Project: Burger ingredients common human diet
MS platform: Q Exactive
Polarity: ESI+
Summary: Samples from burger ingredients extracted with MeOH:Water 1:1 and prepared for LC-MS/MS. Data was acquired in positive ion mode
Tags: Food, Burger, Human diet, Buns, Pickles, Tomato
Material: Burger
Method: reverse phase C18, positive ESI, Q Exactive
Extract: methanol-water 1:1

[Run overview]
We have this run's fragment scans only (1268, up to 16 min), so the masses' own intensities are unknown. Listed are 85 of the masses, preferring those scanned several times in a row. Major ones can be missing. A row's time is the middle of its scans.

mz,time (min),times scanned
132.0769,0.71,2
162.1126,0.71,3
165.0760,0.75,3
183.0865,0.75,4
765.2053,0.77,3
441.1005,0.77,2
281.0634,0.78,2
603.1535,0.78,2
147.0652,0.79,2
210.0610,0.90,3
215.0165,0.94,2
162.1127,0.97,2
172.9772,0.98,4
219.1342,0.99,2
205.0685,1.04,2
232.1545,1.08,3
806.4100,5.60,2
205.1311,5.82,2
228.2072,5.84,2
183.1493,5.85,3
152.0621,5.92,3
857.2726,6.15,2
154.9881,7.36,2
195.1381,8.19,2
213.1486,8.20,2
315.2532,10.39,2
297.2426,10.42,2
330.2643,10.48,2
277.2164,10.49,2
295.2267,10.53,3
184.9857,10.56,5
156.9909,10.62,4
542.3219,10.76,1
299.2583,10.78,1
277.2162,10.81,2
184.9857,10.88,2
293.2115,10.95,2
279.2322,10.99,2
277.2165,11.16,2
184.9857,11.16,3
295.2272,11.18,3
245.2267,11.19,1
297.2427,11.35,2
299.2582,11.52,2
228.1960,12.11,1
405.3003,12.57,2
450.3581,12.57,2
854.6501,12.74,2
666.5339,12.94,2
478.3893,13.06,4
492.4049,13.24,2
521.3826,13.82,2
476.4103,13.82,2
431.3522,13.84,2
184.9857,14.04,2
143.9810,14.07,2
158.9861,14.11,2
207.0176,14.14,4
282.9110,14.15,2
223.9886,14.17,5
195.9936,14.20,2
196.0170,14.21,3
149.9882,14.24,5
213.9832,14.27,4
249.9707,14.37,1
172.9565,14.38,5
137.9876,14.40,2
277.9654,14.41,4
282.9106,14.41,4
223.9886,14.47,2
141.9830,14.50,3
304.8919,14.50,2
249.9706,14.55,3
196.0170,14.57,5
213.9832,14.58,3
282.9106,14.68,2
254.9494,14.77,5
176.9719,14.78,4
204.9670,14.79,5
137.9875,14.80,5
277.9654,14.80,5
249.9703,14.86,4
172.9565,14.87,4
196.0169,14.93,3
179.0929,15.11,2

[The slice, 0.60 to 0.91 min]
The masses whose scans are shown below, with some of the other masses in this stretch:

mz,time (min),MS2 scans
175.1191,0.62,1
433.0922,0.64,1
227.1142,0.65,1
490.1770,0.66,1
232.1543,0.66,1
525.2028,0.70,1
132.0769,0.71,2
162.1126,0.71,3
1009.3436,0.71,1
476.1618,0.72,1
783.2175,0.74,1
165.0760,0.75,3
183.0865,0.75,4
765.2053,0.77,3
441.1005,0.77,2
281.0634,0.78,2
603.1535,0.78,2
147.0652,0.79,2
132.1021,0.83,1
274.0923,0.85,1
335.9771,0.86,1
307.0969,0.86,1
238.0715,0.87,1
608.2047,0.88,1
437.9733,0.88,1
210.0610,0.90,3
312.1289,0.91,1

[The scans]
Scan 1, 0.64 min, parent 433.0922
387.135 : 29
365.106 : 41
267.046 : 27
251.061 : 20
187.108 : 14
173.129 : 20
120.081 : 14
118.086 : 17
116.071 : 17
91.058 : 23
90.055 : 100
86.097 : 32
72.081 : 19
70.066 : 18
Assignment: No formula scored well. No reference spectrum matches.

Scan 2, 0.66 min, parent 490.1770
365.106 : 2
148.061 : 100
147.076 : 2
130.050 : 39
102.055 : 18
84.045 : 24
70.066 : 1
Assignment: Reads as magnesium adduct ion (MgC17H30N4O11+).

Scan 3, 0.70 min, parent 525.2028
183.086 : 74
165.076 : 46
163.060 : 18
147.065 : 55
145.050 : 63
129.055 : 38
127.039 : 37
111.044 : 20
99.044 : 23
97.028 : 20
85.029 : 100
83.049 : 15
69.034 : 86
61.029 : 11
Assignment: C18H37O17+; most likely C18H36O17 as [M+H]+. No structure assigned. Class: Fatty Acyls.
Peak assignments:
  61.029 C2H5O2+
  69.034 C4H5O+
  83.049 C5H7O+
  85.029 C4H5O2+
  97.028 C5H5O2+
  99.044 C5H7O2+
  111.044 C6H7O2+
  127.039 C6H7O3+
  129.055 C6H9O3+
  145.050 C6H9O4+
  147.065 C6H11O4+
  163.060 C6H11O5+
  165.076 C6H13O5+
  183.086 C6H15O6+

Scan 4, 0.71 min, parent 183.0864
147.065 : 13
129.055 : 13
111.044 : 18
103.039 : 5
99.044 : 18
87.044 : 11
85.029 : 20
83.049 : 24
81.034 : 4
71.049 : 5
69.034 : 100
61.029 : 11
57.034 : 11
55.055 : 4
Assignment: Formula C6H14O6, ion [M+H]+. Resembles Mannitol (OCC(O)C(O)C(O)C(O)CO) but not peak for peak; possibly an isomer. Compound class: Organic oxygen compounds / Organooxygen compounds.
Peak assignments:
  55.055 C4H7+
  57.034 C3H5O+
  61.029 C2H5O2+ (loss of C4H10O4)
  69.034 C4H5O+
  71.049 C4H7O+
  81.034 C5H5O+
  83.049 C5H7O+
  85.029 C4H5O2+
  87.044 C4H7O2+
  99.044 C5H7O2+
  103.039 C4H7O3+
  111.044 C6H7O2+
  129.055 C6H9O3+ (loss of 3 H2O)
  147.065 C6H11O4+ (loss of 2 H2O)

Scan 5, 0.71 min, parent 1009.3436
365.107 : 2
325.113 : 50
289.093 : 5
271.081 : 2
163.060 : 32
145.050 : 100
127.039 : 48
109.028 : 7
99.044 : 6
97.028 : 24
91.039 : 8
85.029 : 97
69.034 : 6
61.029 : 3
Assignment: No formula scored well. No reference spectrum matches.

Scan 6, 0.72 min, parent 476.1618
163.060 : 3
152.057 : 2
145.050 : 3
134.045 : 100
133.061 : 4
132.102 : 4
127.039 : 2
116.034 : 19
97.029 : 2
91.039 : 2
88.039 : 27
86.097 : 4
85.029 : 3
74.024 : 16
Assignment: No formula scored well. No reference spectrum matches.

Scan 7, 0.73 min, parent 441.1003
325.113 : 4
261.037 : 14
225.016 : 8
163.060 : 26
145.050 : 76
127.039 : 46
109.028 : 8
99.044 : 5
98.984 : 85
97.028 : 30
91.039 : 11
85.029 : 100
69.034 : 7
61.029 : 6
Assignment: C12H26O15P+; most likely C12H25O15P as [M+H]+. No structure assigned.
Peak assignments:
  61.029 C2H5O2+
  69.034 C4H5O+
  85.029 C4H5O2+
  91.039 C3H7O3+
  97.028 C5H5O2+
  98.984 H4O4P+
  99.044 C5H7O2+
  109.028 C6H5O2+
  127.039 C6H7O3+
  145.050 C6H9O4+
  163.060 C6H11O5+
  225.016 C6H10O7P+
  261.037 C6H14O9P+ (loss of C6H12O6)

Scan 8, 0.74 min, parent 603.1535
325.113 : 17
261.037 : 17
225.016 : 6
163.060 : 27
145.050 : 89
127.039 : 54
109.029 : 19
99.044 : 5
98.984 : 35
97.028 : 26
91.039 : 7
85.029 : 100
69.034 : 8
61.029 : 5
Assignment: Ranked ion formulas (unconfirmed): C23H32NaO17+, score 0.34; C18H36O20P+, score 0.23. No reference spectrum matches.

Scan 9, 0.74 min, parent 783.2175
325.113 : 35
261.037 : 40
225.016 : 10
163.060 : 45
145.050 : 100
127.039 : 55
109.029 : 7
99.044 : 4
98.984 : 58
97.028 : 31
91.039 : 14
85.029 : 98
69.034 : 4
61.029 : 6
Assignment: No formula scored well. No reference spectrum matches.

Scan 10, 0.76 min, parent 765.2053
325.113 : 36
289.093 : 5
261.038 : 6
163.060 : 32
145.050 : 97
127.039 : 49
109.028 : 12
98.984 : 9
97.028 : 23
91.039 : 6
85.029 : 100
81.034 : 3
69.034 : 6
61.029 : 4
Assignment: No formula scored well. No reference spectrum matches.

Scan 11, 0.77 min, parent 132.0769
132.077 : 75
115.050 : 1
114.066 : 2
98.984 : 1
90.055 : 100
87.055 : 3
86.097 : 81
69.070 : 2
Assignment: Likely Creatine, CN(CC(=O)O)C(=N)N (C4H9N3O2, [M+H]+). Class: Carboxylic acids and derivatives.
Peak assignments:
  90.055 C3H8NO2+ (loss of CH2N2)
  132.077 C4H10N3O2+ precursor
Chance of each structure for C4H9N3O2 [M+H]+:
  Creatine, CN(CC(=O)O)C(=N)N (0.88)
  not listed (0.12)

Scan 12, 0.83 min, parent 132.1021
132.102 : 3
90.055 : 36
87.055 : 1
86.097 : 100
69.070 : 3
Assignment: [M+H]+ of C6H13NO2; a weak lead is Leucine, CC(C)CC(N)C(=O)O or something close to it. Class: Carboxylic acids and derivatives.
Peak assignments:
  86.097 C5H12N+ (loss of CH2O2)
  90.055 C3H8NO2+ (loss of C3H6)
  132.102 C6H14NO2+ precursor

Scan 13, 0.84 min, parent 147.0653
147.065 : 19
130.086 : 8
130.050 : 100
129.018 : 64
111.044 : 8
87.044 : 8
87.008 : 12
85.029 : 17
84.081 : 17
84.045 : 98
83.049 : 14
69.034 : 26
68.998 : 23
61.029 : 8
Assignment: Elutes with scan 4, and together they fit one molecule, C6H14O6, as [M+H]+ there and [M+H-2H2O]+ here. Going by this scan only: Precursor loses CH2O2 + H2O to 83.049. No formula scored well. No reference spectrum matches.

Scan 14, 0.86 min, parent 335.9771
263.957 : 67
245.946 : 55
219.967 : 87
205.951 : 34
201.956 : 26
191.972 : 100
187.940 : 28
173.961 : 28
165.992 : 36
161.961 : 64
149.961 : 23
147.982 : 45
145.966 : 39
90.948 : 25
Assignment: Reads as inorganic or metal-containing ion.

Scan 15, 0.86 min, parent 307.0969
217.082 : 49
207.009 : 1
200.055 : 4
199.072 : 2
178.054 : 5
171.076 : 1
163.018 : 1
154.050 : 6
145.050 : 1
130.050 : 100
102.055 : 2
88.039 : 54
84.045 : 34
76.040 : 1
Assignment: [M+H]+ of C11H18N2O6S; best candidate, uncertain: Glutamyl-S-(C3H5)-Cysteine sulfoxide, CC=C[S+]([O-])CC(NC(=O)CCC(N)C(=O)O)C(=O)O. Class: Carboxylic acids and derivatives.
Peak assignments:
  84.045 C4H6NO+
  88.039 C3H6NO2+
  130.050 C5H8NO3+ (loss of C6H11NO3S)
  154.050 C7H8NO3+ (loss of C4H11NO3S)
  178.054 C6H12NO3S+ (loss of C5H7NO3)
  200.055 C8H10NO5+ (loss of C3H9NOS)
  217.082 C8H13N2O5+ (loss of C3H6OS)
Chance of each structure for C11H18N2O6S [M+H]+:
  Glutamyl-S-(C3H5)-Cysteine sulfoxide, CC=C[S+]([O-])CC(NC(=O)CCC(N)C(=O)O)C(=O)O (0.60)
  not listed (0.40)

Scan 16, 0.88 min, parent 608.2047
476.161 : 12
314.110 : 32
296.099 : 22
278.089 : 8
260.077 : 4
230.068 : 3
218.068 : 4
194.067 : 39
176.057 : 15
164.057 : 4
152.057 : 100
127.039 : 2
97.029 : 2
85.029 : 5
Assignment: C22H34N5O15+; most likely C22H33N5O15 as [M+H]+. No structure assigned.
Peak assignments:
  85.029 C4H5O2+
  152.057 C5H6N5O+
  164.057 C6H6N5O+
  176.057 C7H6N5O+
  194.067 C7H8N5O2+
  218.068 C9H8N5O2+
  278.089 C11H12N5O4+
  296.099 C11H14N5O5+
  314.110 C11H16N5O6+
  476.161 C16H30NO15+ (loss of C6H4N4)

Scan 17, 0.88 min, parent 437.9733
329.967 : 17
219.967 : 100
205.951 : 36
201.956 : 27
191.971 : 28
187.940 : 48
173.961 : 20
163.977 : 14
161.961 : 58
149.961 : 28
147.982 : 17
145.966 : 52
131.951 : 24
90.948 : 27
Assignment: Reads as inorganic or metal-containing ion.

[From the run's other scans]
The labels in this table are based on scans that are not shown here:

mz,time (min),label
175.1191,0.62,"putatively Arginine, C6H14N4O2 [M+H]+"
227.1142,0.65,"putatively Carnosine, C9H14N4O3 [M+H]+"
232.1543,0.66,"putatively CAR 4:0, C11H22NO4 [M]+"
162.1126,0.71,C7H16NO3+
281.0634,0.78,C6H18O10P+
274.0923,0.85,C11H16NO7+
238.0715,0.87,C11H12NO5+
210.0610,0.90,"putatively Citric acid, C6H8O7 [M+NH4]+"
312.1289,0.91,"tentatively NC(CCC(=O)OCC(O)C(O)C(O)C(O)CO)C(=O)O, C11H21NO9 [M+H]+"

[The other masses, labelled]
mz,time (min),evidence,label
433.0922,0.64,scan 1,unassigned
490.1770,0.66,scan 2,probably a magnesium adduct ion
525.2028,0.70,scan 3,probably C18H36O17 [M+H]+
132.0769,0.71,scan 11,"likely Creatine, C4H9N3O2 [M+H]+"
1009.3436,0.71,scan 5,unassigned
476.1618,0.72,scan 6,unassigned
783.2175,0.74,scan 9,unassigned
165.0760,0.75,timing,probably [M+H-H2O]+ of the molecule that gives 183.0865 (tentatively Mannitol or an isomer)
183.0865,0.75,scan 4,"tentatively Mannitol or an isomer, C6H14O6 [M+H]+"
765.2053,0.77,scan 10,unassigned
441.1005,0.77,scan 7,probably C12H25O15P [M+H]+
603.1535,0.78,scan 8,unassigned
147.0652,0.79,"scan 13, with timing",probably [M+H-2H2O]+ of the molecule that gives 183.0865 (tentatively Mannitol or an isomer)
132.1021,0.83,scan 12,"tentatively Leucine or an isomer, C6H13NO2 [M+H]+"
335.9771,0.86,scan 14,probably an inorganic or metal-containing ion
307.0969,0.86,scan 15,"tentatively Glutamyl-S-(C3H5)-Cysteine sulfoxide, C11H18N2O6S [M+H]+"
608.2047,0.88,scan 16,probably C22H33N5O15 [M+H]+
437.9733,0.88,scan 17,probably an inorganic or metal-containing ion

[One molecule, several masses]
- At 0.75 min, 3 masses probably come from one molecule, tentatively Mannitol or an isomer (C6H14O6): 183.0865 [M+H]+, 165.0760 [M+H-H2O]+ and 147.0652 [M+H-2H2O]+.